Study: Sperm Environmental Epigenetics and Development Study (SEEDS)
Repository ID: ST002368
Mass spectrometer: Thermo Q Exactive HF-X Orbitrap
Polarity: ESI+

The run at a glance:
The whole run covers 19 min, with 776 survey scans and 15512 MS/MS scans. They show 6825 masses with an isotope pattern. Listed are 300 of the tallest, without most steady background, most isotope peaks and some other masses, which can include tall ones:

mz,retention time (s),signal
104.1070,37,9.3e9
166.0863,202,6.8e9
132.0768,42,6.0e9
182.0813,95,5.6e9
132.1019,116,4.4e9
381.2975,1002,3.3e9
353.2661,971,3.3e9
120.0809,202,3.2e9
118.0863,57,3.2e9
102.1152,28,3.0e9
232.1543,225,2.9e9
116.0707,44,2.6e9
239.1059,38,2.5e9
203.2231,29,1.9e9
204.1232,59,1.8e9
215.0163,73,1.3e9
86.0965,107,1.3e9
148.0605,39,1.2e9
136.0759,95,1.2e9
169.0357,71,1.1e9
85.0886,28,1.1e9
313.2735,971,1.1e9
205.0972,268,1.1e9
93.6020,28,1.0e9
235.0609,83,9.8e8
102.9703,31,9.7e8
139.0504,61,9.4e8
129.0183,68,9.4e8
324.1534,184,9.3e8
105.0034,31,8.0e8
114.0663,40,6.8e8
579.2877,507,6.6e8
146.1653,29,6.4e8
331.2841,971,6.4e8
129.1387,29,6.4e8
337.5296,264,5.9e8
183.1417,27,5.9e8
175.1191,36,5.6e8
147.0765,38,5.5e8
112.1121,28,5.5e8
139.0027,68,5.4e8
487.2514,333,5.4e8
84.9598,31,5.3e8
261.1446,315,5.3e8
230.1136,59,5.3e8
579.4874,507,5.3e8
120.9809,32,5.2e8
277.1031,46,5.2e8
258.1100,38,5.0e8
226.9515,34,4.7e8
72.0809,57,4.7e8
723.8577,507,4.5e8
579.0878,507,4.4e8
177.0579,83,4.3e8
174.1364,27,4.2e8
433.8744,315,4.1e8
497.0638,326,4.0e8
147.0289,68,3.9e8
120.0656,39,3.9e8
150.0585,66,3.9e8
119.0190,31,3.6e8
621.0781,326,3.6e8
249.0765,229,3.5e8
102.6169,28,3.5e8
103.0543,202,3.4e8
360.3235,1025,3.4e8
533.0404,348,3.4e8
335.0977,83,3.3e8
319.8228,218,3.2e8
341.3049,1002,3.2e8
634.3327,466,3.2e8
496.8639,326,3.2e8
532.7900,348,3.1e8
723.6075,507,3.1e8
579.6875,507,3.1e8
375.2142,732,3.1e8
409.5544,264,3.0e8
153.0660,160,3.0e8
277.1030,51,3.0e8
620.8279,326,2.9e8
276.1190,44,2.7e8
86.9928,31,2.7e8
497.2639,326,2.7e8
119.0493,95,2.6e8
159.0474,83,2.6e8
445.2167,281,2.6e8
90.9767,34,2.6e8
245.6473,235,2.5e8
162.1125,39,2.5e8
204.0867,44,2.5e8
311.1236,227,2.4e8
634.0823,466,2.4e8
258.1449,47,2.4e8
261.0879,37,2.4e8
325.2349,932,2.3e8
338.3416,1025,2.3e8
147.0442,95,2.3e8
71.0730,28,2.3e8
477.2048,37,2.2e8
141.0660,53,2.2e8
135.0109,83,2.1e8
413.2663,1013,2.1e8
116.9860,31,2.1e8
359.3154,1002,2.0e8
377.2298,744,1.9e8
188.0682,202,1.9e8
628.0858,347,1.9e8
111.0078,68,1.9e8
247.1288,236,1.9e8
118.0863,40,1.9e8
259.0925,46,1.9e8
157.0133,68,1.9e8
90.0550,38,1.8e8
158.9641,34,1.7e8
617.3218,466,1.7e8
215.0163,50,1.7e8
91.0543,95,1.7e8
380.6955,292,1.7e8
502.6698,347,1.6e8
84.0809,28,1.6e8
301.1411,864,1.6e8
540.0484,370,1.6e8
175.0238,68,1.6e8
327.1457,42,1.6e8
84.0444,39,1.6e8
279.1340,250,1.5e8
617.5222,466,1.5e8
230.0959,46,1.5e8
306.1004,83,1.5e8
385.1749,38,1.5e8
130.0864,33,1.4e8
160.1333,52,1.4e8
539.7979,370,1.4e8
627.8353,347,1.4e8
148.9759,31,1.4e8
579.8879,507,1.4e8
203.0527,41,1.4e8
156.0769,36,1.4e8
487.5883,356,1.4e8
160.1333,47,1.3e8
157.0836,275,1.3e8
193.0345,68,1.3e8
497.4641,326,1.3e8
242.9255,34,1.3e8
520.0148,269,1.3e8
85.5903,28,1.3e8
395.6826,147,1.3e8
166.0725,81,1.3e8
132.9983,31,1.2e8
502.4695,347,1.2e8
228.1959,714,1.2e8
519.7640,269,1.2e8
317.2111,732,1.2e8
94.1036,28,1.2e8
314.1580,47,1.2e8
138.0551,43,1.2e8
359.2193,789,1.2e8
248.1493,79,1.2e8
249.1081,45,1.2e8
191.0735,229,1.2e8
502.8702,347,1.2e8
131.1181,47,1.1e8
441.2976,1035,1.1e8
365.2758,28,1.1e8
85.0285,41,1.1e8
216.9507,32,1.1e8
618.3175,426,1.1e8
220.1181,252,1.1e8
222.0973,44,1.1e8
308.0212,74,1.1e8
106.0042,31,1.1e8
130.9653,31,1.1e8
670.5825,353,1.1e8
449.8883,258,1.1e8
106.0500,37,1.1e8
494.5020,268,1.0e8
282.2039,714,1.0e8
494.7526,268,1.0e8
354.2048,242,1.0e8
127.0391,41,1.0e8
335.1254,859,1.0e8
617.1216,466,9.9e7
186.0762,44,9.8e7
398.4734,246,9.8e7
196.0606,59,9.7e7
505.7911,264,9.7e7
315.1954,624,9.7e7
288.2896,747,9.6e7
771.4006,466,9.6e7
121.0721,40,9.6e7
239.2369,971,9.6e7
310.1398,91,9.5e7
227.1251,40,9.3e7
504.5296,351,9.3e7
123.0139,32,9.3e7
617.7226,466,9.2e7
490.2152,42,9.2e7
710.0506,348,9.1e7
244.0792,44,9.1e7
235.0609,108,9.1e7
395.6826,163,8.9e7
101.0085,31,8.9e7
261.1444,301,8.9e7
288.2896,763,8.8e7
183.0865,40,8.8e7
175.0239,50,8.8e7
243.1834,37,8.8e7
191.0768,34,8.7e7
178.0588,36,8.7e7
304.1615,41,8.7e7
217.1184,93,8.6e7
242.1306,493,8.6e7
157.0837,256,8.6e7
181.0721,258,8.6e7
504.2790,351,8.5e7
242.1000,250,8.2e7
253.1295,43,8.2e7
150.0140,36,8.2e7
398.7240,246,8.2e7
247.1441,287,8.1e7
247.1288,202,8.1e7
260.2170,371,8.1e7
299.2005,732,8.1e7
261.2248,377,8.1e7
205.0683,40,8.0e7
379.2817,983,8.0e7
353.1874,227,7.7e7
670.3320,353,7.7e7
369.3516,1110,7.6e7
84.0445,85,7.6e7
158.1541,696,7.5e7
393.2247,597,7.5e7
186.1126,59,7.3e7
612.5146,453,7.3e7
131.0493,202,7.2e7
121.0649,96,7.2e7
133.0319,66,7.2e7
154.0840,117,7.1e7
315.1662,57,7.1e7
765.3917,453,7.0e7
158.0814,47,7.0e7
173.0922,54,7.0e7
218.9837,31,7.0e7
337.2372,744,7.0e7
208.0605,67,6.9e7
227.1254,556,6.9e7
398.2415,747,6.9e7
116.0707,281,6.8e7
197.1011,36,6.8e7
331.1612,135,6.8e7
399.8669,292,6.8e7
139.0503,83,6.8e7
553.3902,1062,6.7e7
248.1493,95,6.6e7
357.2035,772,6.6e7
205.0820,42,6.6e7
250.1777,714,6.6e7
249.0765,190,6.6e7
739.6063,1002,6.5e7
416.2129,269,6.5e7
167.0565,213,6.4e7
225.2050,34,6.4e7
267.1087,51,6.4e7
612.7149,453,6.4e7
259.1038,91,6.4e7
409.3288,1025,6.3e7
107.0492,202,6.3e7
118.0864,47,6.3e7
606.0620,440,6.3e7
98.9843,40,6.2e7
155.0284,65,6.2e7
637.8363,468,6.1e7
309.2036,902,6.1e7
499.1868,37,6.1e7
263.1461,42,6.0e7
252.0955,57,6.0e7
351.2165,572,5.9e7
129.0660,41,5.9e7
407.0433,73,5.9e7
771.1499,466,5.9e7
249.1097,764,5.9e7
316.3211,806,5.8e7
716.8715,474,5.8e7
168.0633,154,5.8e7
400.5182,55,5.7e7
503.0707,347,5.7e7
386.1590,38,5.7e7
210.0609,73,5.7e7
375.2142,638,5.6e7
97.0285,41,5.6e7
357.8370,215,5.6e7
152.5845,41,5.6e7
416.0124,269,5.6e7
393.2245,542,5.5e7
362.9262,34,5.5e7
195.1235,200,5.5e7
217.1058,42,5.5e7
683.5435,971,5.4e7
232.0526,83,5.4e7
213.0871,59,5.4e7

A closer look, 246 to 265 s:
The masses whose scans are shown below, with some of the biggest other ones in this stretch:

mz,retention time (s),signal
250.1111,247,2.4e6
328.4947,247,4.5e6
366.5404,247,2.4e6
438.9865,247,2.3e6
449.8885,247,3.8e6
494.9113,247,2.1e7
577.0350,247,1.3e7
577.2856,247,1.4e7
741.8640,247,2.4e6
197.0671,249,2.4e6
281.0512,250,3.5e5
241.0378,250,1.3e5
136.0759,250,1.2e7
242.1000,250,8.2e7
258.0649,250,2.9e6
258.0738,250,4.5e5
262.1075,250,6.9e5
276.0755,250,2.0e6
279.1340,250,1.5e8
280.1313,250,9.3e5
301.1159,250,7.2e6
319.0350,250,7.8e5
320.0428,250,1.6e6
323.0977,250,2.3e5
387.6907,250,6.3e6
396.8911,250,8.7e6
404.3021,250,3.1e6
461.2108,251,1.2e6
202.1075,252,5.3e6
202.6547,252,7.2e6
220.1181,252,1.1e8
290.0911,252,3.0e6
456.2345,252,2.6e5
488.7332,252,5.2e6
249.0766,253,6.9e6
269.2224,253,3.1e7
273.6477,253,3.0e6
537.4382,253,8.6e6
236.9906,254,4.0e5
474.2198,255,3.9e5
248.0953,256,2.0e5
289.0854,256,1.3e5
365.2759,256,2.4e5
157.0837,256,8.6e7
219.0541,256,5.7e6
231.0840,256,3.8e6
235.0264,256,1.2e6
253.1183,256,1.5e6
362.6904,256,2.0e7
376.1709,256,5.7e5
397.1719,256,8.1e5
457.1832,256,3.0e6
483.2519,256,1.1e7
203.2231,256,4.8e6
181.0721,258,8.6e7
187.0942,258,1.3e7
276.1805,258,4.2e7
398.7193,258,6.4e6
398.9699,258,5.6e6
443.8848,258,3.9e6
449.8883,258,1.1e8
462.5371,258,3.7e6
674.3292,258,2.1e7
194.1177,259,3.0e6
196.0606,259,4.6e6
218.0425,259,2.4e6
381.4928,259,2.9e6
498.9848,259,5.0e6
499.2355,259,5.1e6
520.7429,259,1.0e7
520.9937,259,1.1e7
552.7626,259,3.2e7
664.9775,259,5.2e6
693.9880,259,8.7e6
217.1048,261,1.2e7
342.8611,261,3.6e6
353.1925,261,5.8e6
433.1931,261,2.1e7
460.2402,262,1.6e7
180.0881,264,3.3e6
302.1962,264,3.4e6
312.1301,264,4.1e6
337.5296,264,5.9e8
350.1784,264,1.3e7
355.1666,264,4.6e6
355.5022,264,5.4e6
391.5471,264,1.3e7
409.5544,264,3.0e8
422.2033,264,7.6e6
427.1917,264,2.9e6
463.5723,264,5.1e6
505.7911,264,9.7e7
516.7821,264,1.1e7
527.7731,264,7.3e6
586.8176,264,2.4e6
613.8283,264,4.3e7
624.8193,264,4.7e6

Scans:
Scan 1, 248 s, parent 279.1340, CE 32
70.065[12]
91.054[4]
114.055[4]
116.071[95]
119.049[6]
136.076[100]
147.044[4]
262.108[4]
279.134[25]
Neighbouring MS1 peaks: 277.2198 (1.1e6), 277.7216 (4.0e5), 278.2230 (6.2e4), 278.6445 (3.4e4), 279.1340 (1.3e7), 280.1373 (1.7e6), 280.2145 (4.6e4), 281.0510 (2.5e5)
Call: [M+H]+ of tyrosyl-proline (C14H18N2O4); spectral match. NC(Cc1ccc(O)cc1)C(=O)N1CCCC1C(=O)O.
Peak assignments: 70.065 C4H8N+ pyrrolinium (proline/pyrrolidine immonium) | 91.054 C7H7+ benzyl/tropylium | 114.055 C5H8NO2+ (*N1CCCC1C(=O)O) | 116.071 C5H10NO2+ (*N1CCCC1C(=O)O) | 119.049 C8H7O+ | 136.076 C8H10NO+ tyrosine immonium | 147.044 C9H7O2+ | 262.108 C14H16NO4+ (loss of NH3) | 279.134 precursor

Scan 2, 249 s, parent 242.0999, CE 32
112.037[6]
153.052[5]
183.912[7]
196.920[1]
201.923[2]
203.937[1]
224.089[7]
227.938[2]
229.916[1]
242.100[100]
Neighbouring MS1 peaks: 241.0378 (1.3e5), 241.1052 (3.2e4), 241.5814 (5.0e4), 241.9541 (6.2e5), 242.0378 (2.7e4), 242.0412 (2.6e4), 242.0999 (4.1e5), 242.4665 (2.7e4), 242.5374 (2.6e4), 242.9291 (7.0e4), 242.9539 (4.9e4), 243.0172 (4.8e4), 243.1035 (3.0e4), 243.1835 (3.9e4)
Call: Ion formula C9H17NNaO5+; adduct and structure open. Another ion of the same compound would help confirm this. The spectrum may be mixed.
Peak assignments: 112.037 C3H7NNaO2+ | 153.052 C6H10NaO3+ (loss of C3H7NO2) | 224.089 C9H15NNaO4+ (loss of H2O) | 242.100 precursor

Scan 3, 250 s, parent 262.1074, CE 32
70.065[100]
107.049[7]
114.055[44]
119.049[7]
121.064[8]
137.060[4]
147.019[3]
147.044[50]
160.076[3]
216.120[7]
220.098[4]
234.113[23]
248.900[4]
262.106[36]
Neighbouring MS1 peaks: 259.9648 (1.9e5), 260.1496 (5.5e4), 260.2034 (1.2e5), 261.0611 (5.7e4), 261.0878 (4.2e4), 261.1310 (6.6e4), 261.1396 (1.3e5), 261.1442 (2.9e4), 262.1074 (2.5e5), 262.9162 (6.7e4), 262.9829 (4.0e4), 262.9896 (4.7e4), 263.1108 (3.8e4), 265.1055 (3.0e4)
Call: Appears at about the same time as scan 1, and the two masses fit one molecule, C14H18N2O4, as [M+H]+ there and [M+H-NH3]+ here. The ion is then C14H16NO4+.
Peak assignments: 70.065 C4H8N+ | 107.049 C7H7O+ | 114.055 C5H8NO2+ | 119.049 C8H7O+ | 121.064 C8H9O+ | 137.060 C8H9O2+ | 147.044 C9H7O2+ | 234.113 C13H16NO3+ (loss of CO) | 262.106 precursor

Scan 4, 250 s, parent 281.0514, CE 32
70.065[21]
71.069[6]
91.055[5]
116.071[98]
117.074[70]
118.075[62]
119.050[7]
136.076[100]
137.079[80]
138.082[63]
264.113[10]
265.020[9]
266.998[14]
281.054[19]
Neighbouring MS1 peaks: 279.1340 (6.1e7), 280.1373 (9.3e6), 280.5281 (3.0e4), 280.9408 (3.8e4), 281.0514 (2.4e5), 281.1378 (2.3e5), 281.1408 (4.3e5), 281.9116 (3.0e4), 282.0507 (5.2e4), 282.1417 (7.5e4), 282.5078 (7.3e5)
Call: Likely siloxane background ion. This scan alone may not settle the call. The spectrum may be mixed.

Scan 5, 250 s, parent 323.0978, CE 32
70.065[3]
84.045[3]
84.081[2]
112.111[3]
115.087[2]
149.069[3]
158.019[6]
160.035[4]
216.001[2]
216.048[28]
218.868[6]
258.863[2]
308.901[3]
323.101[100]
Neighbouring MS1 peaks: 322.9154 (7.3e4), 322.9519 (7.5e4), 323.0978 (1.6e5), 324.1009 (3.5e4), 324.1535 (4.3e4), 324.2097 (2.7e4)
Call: Comes out with scan 1, and the two masses fit one molecule, C14H18N2O4, as [M+H]+ there and [M+2Na-H]+ here. From this scan alone: Low-mass fragments fit 84.081 C5H10N+, 84.045 C4H6NO+, 70.065 C4H8N+.

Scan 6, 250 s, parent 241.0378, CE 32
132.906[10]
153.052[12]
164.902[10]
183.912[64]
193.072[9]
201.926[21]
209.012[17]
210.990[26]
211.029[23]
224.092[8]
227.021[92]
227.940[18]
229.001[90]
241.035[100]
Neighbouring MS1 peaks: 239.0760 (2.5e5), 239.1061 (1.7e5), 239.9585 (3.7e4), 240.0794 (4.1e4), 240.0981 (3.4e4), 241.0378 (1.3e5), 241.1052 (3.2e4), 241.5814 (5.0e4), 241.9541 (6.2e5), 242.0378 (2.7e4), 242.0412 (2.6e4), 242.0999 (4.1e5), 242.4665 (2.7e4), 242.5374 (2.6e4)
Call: Likely metal adduct ion.

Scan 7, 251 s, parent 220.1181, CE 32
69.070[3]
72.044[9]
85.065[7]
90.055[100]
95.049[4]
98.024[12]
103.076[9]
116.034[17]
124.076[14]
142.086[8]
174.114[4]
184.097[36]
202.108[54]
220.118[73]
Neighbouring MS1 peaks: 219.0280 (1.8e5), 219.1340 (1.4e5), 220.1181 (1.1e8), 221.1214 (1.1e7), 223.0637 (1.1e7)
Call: Elutes with scan 2, and together they fit one molecule, C9H17NO5, as [M+Na]+ there and [M+H]+ here. pantothenic acid, C9H17NO5, [M+H]+, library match (level 2). SMILES CC(C)(CO)C(O)C(=O)NCCC(=O)O. Compound class: Organooxygen compounds.
Peak assignments: 69.070 C5H9+ | 72.044 C3H6NO+ | 85.065 C5H9O+ | 90.055 C3H8NO2+ | 95.049 C6H7O+ | 98.024 C4H4NO2+ | 103.076 C5H11O2+ (*C(O)C(C)(C)CO) | 116.034 C4H6NO3+ (*C(=O)NCCC(=O)O) | 124.076 C7H10NO+ | 142.086 C7H12NO2+ (loss of C2H6O3) | 184.097 C9H14NO3+ (loss of 2 H2O) | 202.108 C9H16NO4+ (loss of H2O) | 220.118 precursor

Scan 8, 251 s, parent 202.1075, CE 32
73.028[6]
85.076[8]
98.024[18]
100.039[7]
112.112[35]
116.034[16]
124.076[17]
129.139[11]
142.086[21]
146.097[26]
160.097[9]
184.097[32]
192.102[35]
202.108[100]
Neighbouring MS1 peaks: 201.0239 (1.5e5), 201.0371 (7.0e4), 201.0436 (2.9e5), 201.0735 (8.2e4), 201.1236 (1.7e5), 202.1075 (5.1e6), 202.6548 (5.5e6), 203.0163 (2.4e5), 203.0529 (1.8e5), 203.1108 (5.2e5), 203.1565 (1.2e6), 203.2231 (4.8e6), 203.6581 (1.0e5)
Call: Appears at about the same time as scan 7, and together they fit one molecule, C9H17NO5, as [M+H]+ there and [M+H-H2O]+ here. [M+H-H2O]+ of C9H17NO5, probably pantothenic acid, CC(C)(CO)C(O)C(=O)NCCC(=O)O. Class: Organooxygen compounds. The spectrum may be mixed.
Ranked candidates for C9H17NO5 [M+H-H2O]+: 81% pantothenic acid, CC(C)(CO)C(O)C(=O)NCCC(=O)O | 19% something else
Peak assignments: 73.028 C3H5O2+ | 98.024 C4H4NO2+ | 100.039 C4H6NO2+ | 112.112 C7H14N+ (loss of C2H2O4) | 116.034 C4H6NO3+ (*C(=O)NCCC(=O)O) | 124.076 C7H10NO+ (loss of C2H6O3) | 142.086 C7H12NO2+ (loss of C2H4O2) | 160.097 C7H14NO3+ (loss of C2H2O) | 184.097 C9H14NO3+ (loss of H2O) | 202.108 precursor

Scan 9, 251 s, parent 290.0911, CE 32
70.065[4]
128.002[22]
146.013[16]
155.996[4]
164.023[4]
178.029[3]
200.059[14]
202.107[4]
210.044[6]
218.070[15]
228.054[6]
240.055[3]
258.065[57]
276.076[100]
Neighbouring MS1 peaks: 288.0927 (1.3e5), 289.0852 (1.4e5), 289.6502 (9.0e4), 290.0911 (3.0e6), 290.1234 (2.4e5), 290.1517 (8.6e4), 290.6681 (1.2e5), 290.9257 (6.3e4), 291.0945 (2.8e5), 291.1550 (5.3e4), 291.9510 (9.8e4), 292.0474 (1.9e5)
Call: Likely metal adduct ion.

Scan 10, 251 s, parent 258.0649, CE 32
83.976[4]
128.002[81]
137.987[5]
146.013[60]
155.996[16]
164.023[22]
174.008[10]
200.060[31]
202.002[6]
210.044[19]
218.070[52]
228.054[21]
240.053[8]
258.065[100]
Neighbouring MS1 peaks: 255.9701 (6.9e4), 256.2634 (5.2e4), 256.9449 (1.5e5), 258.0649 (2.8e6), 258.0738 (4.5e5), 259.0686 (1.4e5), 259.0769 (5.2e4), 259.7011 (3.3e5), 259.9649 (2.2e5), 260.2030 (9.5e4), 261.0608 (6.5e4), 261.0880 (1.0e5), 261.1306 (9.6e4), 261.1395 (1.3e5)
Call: Probably not a sample metabolite as such: calcium adduct ion, CaC9H16NO5+.

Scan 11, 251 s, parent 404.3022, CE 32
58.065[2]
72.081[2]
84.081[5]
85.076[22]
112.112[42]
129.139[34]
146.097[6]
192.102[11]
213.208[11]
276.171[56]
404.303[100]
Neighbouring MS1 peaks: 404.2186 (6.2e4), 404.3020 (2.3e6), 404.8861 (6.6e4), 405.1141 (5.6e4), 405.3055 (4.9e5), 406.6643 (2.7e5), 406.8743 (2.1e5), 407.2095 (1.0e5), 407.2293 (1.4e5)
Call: Ranked ion formulas (unconfirmed): C22H38N5O2+, score 0.85. The first would be C22H37N5O2 as [M+H]+. Under C22H38N5O2+: peaks explained: 276.171 C15H22N3O2+, 213.208 C11H25N4+, 192.102 C11H14NO2+, 146.097 C10H12N+, 129.139 C7H17N2+, 112.112 C7H14N+, 85.076 C4H9N2+, 84.081 C5H10N+.

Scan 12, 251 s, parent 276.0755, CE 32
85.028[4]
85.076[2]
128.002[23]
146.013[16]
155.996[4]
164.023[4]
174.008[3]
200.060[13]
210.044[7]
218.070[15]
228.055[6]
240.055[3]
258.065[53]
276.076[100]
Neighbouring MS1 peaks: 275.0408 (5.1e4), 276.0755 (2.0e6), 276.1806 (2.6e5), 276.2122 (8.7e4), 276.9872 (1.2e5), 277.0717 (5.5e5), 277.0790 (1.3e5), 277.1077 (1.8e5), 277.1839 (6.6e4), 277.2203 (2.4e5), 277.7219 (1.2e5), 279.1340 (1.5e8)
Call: Likely metal adduct ion.

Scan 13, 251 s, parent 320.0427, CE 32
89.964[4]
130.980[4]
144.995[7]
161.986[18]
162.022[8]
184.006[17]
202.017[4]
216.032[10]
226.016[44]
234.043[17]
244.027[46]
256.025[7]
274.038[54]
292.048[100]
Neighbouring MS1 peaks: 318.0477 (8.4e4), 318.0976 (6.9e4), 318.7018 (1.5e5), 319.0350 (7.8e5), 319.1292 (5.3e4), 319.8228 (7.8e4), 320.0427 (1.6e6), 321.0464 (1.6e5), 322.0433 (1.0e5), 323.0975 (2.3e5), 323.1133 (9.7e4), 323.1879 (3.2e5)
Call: Probably not a sample metabolite as such: iron adduct ion, FeC11H17N2O4Na+.

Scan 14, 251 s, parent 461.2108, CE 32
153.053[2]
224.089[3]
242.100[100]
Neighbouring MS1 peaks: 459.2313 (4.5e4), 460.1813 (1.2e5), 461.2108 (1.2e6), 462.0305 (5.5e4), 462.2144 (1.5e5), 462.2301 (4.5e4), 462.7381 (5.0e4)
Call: Ion formula C18H34N2NaO10+; adduct and structure open.
Peak assignments: 242.100 C9H17NNaO5+

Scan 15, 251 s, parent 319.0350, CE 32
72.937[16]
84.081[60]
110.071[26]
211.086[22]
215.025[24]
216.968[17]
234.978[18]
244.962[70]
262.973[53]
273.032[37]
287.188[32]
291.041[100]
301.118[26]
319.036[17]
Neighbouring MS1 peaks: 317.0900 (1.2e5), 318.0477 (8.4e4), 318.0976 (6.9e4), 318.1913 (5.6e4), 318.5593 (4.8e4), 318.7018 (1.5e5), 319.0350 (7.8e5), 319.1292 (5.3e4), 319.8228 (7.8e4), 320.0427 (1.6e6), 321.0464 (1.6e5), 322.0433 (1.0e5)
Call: Precursor loses CO to 291.041, C4H8 to 262.973. Low-mass fragments fit 110.071 C5H8N3+, 84.081 C5H10N+. Commonly read as 110.071 (histidine immonium), 84.081 (lysine or pipecolate immonium), though other structures fit.

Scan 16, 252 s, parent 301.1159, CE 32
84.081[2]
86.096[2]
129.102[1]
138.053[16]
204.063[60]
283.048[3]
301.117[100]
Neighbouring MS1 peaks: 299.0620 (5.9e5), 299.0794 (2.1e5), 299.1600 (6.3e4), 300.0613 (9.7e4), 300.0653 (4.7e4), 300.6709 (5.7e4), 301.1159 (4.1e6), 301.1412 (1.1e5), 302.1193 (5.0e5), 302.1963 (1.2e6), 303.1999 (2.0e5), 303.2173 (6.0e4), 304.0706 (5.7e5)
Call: Elutes with scan 1, and the two masses fit one molecule, C14H18N2O4, as [M+H]+ there and [M+Na]+ here. So this ion is probably C14H18N2NaO4+.
Ranked candidates for C14H18N2O4 [M+Na]+: 11% tyrosyl-proline, NC(Cc1ccc(O)cc1)C(=O)N1CCCC1C(=O)O | 8% prolyltyrosine, O=C(O)C(Cc1ccc(O)cc1)NC(=O)C1CCCN1 | 81% something else
Peak assignments: 86.096 C5H12N+ | 138.053 C5H9NNaO2+ | 204.063 C9H11NNaO3+ (loss of C5H7NO) | 301.117 precursor

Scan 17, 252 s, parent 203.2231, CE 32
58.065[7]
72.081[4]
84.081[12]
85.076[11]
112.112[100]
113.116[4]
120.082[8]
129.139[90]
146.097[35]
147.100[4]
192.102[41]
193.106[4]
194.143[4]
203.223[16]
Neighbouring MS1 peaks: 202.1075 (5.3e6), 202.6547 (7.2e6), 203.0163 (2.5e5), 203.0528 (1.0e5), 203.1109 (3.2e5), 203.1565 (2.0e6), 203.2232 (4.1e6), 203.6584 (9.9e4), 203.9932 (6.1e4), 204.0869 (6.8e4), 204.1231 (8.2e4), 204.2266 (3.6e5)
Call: Ion formula C10H27N4+; adduct and structure open. This scan alone may not settle the call. Some main peaks are unassigned, so the spectrum may be mixed. The spectrum may be mixed.

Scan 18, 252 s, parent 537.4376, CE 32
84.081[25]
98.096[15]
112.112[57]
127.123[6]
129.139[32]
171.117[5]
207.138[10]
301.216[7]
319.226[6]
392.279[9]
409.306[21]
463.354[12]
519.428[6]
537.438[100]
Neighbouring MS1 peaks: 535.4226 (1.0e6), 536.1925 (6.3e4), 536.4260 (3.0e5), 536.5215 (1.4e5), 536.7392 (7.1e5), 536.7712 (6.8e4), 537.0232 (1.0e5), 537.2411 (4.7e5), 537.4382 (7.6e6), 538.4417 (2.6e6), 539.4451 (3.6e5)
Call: Precursor loses H2O to 519.428. Ranked ion formulas (unconfirmed): C30H57N4O4+, score 0.56. The first would be C30H56N4O4 as [M+H]+. Under C30H57N4O4+: assigned product ions: 519.428 C30H55N4O3+, 463.354 C27H47N2O4+, 409.306 C23H41N2O4+, 392.279 C23H38NO4+, 319.226 C20H31O3+, 207.138 C13H19O2+, 171.117 C13H15+, 129.139 C7H17N2+, 127.123 C7H15N2+, 112.112 C7H14N+, 98.096 C6H12N+, 84.081 C5H10N+. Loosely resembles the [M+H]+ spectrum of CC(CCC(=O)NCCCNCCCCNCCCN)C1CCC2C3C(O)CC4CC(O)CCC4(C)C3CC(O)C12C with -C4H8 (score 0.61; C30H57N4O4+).

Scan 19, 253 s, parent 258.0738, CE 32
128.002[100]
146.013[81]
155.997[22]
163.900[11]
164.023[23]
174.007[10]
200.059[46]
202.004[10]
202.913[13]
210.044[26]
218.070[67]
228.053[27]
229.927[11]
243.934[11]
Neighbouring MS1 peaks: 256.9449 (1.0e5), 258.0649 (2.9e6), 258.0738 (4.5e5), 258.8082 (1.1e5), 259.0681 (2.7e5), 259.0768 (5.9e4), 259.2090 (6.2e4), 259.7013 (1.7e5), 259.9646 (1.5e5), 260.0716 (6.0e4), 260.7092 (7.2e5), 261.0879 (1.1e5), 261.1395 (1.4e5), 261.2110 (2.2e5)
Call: Comes out with scan 7, and the two masses fit one molecule, C9H17NO5, as [M+H]+ there and [M+K]+ here. Going by this scan only: Ion formula C12H13NNaO4+; adduct and structure open. Another ion of the same compound would help confirm this. Some main peaks are unassigned, so the spectrum may be mixed. The spectrum may be mixed.

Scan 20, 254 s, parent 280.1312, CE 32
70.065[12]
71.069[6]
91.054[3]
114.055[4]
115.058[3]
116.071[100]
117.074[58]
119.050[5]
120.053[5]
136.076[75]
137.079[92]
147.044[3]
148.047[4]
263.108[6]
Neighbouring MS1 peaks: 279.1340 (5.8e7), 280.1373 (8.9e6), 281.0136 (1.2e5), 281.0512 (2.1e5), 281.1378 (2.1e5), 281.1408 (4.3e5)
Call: Ion formula C13H23KNO3+; adduct and structure open. Another ion of the same compound would help confirm this.
Peak assignments: 70.065 C4H8N+ | 116.071 C5H10NO2+ | 119.050 C8H7O+ | 136.076 C8H10NO+

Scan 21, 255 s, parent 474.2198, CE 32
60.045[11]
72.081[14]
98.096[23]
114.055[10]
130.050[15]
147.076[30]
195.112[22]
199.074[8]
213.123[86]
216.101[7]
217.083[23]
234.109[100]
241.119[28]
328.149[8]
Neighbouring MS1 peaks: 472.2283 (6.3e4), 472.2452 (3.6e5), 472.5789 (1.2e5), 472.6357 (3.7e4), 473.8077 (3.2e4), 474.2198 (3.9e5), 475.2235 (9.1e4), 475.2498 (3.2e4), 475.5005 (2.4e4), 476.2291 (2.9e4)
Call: Low-mass fragments fit 147.076 C5H11N2O3+, 130.050 C5H8NO3+, 114.055 C5H8NO2+, 98.096 C6H12N+, 72.081 C4H10N+, 60.045 C2H6NO+.

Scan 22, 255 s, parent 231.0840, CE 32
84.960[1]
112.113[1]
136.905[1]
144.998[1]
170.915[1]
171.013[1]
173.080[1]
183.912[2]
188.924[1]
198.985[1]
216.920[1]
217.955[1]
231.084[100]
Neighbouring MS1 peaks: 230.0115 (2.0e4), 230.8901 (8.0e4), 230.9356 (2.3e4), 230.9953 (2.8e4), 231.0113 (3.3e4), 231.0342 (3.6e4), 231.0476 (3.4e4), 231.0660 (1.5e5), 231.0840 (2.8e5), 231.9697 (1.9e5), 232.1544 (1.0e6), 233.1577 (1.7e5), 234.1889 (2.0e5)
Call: Tentative composition C8H16NaO6+. This scan alone may not settle the call. The spectrum may be mixed.

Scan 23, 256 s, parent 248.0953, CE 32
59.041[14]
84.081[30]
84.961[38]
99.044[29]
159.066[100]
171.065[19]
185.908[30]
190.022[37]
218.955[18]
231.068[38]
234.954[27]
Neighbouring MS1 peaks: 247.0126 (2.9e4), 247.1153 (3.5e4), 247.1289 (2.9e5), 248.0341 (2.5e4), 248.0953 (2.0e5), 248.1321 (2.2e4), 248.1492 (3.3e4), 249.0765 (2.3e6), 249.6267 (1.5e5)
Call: Ion formula C10H18NO4S+; adduct and structure open. This scan alone may not settle the call.
Peak assignments: 99.044 C5H7O2+ | 159.066 C7H11O4+ (loss of C3H7NS) | 171.065 C8H11O4+ (loss of C2H7NS) | 231.068 C10H15O4S+ (loss of NH3)

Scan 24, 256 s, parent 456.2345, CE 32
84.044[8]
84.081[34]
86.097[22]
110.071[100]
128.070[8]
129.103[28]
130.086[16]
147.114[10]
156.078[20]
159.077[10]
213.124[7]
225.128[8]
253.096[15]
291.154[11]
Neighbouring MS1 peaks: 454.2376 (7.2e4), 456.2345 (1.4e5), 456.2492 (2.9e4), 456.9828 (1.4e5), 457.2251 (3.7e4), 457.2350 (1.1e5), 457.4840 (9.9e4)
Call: Low-mass fragments fit 159.077 C6H11N2O3+, 130.086 C6H12NO2+, 129.103 C6H13N2O+, 110.071 C5H8N3+, 86.097 C5H12N+, 84.081 C5H10N+. Commonly read as 110.071 (histidine immonium), 86.097 (leucine or isoleucine immonium), 84.081 (lysine or pipecolate immonium), though other structures fit. The spectrum may be mixed.

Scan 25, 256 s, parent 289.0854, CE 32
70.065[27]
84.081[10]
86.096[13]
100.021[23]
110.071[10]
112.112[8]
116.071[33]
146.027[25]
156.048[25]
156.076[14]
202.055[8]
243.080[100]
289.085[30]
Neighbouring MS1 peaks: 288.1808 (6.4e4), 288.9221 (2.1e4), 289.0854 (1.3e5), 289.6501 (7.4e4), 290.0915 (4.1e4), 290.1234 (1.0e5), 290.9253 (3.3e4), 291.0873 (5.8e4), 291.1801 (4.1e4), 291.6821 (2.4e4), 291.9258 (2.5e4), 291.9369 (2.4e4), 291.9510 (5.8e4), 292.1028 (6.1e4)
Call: Precursor loses CH2O2 to 243.080. Low-mass fragments fit 116.071 C5H10NO2+, 112.112 C7H14N+, 110.071 C5H8N3+, 86.096 C5H12N+, 84.081 C5H10N+, 70.065 C4H8N+. Commonly read as 70.065 (proline immonium), though other structures fit.

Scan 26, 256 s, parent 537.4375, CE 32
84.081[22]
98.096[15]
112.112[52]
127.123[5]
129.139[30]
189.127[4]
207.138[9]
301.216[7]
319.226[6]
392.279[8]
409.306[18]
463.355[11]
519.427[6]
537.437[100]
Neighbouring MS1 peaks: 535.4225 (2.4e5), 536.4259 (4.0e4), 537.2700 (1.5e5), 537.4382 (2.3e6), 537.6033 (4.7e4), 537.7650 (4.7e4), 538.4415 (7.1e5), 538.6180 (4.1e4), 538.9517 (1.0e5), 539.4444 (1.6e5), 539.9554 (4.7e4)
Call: Precursor loses H2O to 519.427. Low-mass fragments fit 129.139 C7H17N2+, 127.123 C7H15N2+, 112.112 C7H14N+, 98.096 C6H12N+, 84.081 C5H10N+. Commonly read as 84.081 (lysine or pipecolate immonium), though other structures fit. Ranked ion formulas (unconfirmed): C30H57N4O4+, score 0.29.

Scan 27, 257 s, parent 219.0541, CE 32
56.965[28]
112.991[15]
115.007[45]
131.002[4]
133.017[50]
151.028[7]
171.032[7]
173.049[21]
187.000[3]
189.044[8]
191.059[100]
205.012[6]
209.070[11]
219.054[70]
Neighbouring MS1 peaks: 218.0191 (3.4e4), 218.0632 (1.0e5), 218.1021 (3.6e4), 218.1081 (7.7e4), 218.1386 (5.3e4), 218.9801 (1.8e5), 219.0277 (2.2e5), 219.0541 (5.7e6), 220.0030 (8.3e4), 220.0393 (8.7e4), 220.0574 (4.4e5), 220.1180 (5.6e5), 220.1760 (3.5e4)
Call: Probably not a sample metabolite as such: calcium adduct ion, CaC7H15O5+.

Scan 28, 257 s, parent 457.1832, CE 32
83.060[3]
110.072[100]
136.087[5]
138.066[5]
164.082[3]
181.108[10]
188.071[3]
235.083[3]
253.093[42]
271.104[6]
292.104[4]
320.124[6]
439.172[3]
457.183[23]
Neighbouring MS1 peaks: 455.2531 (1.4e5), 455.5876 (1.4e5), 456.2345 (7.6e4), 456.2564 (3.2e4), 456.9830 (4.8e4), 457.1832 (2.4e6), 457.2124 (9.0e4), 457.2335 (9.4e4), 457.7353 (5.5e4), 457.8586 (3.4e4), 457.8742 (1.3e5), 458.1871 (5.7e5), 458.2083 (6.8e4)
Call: Likely NC(Cc1cnc[nH]1)C(=O)NC(CC(=O)O)C(=O)NC(Cc1c[nH]c2ccccc12)C(=O)O or a close isomer (C21H24N6O6, [M+H]+). Class: Polypeptides.
Peak assignments: 110.072 C5H8N3+ | 136.087 C7H10N3+ | 138.066 C6H8N3O+ | 181.108 C8H13N4O+ | 253.093 C10H13N4O4+ | 271.104 C10H15N4O5+ | 320.124 C15H18N3O5+ | 457.183 precursor

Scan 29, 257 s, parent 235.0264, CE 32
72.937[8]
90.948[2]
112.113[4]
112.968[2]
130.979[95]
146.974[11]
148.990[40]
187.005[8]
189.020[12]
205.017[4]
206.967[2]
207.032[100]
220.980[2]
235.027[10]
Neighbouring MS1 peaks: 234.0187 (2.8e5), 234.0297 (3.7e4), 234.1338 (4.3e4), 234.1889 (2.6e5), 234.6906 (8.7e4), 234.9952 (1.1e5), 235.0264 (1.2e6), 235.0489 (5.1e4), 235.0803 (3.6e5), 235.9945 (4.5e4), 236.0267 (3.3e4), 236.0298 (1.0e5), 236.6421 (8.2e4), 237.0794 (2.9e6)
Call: Probably not a sample metabolite as such: iron adduct ion, FeC7H15O5+.

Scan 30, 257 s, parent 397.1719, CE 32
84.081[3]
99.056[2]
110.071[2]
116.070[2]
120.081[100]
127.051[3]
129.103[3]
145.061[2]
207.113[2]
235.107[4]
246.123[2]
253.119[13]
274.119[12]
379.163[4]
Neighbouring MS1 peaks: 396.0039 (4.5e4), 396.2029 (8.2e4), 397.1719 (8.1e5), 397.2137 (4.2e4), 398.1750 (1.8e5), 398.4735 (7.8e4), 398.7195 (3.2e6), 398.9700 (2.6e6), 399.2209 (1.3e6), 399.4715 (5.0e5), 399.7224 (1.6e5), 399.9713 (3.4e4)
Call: C17H25N4O7+; most likely C17H24N4O7 as [M+H]+. No structure assigned. Class: Polypeptides.
Ranked candidates for C17H24N4O7 [M+H]+: 22% NCC(=O)NC(CO)C(=O)NC(Cc1ccccc1)C(=O)NC(CO)C(=O)O (in silico) | 78% something else
Peak assignments: 120.081 C8H10N+ | 253.119 C12H17N2O4+ | 274.119 C14H16N3O3+

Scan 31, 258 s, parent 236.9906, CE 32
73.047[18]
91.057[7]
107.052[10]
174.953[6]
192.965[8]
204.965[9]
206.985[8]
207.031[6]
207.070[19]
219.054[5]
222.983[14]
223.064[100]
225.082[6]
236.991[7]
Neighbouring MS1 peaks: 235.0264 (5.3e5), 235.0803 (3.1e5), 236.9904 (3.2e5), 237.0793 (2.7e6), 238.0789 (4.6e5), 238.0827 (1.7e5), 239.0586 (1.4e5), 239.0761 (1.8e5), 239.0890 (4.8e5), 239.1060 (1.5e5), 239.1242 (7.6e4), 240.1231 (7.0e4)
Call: Likely siloxane background ion. The spectrum may be mixed.

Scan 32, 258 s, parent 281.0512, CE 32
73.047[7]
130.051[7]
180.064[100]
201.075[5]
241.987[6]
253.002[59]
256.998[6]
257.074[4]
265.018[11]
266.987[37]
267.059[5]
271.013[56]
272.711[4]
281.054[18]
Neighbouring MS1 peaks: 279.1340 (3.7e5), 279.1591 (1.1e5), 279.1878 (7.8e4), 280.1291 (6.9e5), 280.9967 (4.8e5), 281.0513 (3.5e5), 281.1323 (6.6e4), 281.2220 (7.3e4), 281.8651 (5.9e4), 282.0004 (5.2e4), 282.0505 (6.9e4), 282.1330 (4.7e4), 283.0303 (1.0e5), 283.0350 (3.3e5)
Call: Likely siloxane background ion. This scan alone may not settle the call. The spectrum may be mixed.

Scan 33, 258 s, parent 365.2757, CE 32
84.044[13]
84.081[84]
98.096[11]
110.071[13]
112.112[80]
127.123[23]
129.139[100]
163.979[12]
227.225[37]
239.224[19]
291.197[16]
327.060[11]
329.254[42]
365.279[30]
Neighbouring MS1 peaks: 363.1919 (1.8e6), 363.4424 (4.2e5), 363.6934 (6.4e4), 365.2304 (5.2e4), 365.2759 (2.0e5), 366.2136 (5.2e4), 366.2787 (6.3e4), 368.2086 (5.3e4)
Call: C16H37N4O5+; most likely C16H36N4O5 as [M+H]+. No structure assigned. Class: Organooxygen compounds.
Peak assignments: 84.044 C4H6NO+ | 84.081 C5H10N+ | 98.096 C6H12N+ | 110.071 C5H8N3+ | 112.112 C7H14N+ | 127.123 C7H15N2+ | 129.139 C7H17N2+ | 239.224 C13H27N4+ | 329.254 C16H33N4O3+ (loss of 2 H2O) | 365.279 precursor

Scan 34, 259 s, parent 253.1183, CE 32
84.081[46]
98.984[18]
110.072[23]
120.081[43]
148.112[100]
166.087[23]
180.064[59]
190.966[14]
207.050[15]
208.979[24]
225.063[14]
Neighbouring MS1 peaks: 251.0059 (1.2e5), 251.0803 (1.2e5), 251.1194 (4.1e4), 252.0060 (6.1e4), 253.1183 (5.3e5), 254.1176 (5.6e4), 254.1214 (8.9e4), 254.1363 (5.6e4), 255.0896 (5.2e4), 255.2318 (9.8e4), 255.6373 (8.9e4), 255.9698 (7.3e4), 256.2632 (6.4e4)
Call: Comes out with scan 30, which has this ion among its fragments, so it may be a piece broken off in the ion source. From this scan alone: [M+H]+ of C12H16N2O4; a weak lead is Ser-phe, NC(CO)C(=O)NC(Cc1ccccc1)C(=O)O or something close to it. This scan alone may not settle the call.
Peak assignments: 84.081 C5H10N+ | 120.081 C8H10N+ | 148.112 C10H14N+ | 166.087 C9H12NO2+ (loss of C3H5NO2)

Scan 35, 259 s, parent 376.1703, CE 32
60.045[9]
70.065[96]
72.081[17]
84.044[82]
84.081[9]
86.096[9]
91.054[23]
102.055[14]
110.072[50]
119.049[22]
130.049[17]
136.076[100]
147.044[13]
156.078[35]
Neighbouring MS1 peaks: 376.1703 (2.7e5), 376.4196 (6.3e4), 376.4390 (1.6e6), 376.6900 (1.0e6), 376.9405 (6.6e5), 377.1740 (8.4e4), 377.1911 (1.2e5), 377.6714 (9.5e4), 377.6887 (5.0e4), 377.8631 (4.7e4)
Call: Low-mass fragments fit 136.076 C8H10NO+, 110.072 C5H8N3+, 102.055 C4H8NO2+, 91.054 C7H7+, 86.096 C5H12N+, 84.081 C5H10N+, 84.044 C4H6NO+, 72.081 C4H10N+, 70.065 C4H8N+, 60.045 C2H6NO+. Commonly read as 136.076 (tyrosine immonium), 110.072 (histidine immonium), 91.054 (benzyl or tropylium), though other structures fit. The spectrum may be mixed.

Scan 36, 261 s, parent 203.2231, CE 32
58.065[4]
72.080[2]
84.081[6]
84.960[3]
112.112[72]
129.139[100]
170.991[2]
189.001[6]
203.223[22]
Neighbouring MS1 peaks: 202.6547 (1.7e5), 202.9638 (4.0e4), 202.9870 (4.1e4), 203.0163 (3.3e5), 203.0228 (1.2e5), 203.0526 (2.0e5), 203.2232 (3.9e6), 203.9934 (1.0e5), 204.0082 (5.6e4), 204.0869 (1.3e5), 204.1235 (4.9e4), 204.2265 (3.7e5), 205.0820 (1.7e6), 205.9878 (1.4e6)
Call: Putatively Spermine (C10H26N4, [M+H]+): NCCCNCCCCNCCCN.
Peak assignments: 58.065 C3H8N+ | 72.080 C4H10N+ | 84.081 C5H10N+ | 129.139 C7H17N2+ (*CCCCNCCCN) | 203.223 precursor

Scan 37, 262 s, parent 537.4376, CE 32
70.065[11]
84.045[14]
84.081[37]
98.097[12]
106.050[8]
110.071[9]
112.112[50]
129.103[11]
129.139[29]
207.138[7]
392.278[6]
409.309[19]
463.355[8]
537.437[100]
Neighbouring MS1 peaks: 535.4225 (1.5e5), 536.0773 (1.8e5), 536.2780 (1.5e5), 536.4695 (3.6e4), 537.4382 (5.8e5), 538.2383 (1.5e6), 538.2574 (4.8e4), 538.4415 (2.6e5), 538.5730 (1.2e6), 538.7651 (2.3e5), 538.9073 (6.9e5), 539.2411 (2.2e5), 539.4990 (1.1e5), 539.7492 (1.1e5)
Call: Low-mass fragments fit 129.139 C7H17N2+, 112.112 C7H14N+, 110.071 C5H8N3+, 106.050 C3H8NO3+, 98.097 C6H12N+, 84.081 C5H10N+, 84.045 C4H6NO+, 70.065 C4H8N+. Commonly read as 110.071 (histidine immonium), 84.081 (lysine or pipecolate immonium), 84.045 (glutamate or glutamine fragment), though other structures fit. Ranked ion formulas (unconfirmed): C30H57N4O4+, score 0.28.

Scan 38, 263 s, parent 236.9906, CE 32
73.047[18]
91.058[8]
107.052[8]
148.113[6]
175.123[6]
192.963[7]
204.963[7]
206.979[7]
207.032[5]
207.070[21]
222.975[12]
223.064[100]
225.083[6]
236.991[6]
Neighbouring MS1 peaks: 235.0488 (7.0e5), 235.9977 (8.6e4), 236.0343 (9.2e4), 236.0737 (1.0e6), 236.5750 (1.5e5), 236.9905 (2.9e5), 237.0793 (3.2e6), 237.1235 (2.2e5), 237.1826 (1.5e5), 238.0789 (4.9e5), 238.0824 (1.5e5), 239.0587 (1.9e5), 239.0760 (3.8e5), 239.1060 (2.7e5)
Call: Likely siloxane background ion. The spectrum may be mixed.

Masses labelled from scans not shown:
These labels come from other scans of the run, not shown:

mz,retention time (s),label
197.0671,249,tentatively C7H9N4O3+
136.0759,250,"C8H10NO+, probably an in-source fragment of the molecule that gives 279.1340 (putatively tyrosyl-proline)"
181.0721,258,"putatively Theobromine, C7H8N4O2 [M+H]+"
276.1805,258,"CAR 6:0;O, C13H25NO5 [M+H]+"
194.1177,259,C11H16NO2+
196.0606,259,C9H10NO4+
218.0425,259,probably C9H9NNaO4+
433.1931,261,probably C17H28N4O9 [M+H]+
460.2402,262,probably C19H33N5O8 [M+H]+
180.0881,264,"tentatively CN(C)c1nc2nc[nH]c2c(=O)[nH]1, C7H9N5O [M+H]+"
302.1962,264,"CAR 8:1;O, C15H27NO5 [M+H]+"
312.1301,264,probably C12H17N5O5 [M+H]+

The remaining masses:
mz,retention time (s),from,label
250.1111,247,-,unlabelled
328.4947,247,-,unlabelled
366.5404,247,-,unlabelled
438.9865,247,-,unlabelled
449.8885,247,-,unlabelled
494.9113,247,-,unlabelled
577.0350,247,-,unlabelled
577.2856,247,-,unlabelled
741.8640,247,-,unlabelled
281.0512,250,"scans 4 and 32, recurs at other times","probably a siloxane background ion (perhaps background, or a peak's tail)"
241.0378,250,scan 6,probably a metal adduct ion
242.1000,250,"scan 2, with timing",probably [M+Na]+ of the molecule that gives 220.1181 (putatively pantothenic acid)
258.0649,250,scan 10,probably a calcium adduct ion
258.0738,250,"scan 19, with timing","probably C12H13NNaO4+ (the spectrum may be mixed), though it may just be [M+K]+ of the molecule that gives 220.1181 (putatively pantothenic acid)"
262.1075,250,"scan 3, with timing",probably [M+H-NH3]+ of the molecule that gives 279.1340 (putatively tyrosyl-proline)
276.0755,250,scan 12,probably a metal adduct ion
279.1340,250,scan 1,"putatively tyrosyl-proline, C14H18N2O4 [M+H]+"
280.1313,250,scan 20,probably C13H23KNO3+
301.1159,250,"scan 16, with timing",probably [M+Na]+ of the molecule that gives 279.1340 (putatively tyrosyl-proline)
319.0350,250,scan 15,unlabelled
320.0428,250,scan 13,probably an iron adduct ion
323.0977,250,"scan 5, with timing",probably [M+2Na-H]+ of the molecule that gives 279.1340 (putatively tyrosyl-proline)
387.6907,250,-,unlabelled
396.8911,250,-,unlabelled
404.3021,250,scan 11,unlabelled
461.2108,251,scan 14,C18H34N2NaO10+
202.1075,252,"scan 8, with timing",probably [M+H-H2O]+ of the molecule that gives 220.1181 (putatively pantothenic acid)
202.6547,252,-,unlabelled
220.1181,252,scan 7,"putatively pantothenic acid, C9H17NO5 [M+H]+"
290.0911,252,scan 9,probably a metal adduct ion
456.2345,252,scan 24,unlabelled
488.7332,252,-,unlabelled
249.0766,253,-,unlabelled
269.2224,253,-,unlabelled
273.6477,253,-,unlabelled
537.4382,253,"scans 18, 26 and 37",unlabelled
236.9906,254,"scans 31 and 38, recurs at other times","probably a siloxane background ion (perhaps background, or a peak's tail)"
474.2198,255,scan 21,unlabelled
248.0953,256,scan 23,probably C10H18NO4S+
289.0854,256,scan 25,unlabelled
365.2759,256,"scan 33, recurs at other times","probably C16H36N4O5 [M+H]+ (perhaps background, or a peak's tail)"
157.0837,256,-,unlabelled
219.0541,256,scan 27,probably a calcium adduct ion
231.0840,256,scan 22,tentatively C8H16NaO6+ (the spectrum may be mixed)
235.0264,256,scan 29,probably an iron adduct ion
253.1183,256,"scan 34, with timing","tentatively Ser-phe or an isomer, C12H16N2O4 [M+H]+, though it may just be an in-source fragment of the molecule that gives 397.1719 (C17H24N4O7)"
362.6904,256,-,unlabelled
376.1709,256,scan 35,unlabelled
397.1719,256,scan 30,probably C17H24N4O7 [M+H]+
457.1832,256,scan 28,"likely NC(Cc1cnc[nH]1)C(=O)NC(CC(=O)O)C(=O)NC(Cc1c[nH]c2ccccc12)C(=O)O or an isomer, C21H24N6O6 [M+H]+"
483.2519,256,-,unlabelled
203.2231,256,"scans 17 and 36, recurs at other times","putatively Spermine, C10H26N4 [M+H]+ (perhaps background, or a peak's tail)"
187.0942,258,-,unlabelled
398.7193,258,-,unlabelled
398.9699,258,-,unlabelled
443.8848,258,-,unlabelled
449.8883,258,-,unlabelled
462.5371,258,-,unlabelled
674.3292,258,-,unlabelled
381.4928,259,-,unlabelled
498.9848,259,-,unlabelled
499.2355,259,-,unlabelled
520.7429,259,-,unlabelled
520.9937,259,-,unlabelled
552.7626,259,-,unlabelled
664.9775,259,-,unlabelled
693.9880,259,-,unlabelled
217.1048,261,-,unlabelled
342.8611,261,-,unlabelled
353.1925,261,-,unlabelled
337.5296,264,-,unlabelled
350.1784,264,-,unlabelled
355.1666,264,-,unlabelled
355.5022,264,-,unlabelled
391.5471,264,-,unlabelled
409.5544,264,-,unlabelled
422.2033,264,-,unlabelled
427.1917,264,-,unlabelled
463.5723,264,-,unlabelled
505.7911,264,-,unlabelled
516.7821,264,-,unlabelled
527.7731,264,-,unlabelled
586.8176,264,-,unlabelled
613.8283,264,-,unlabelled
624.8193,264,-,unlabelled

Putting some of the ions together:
- At 250 s, 5 masses probably come from one molecule, putatively tyrosyl-proline (C14H18N2O4): 279.1340 [M+H]+, 301.1159 [M+Na]+, 323.0977 [M+2Na-H]+, 262.1075 [M+H-NH3]+ and 136.0759 fragment.
- At 252 s, 3 masses probably come from one molecule, putatively pantothenic acid (C9H17NO5): 220.1181 [M+H]+, 242.1000 [M+Na]+ and 202.1075 [M+H-H2O]+.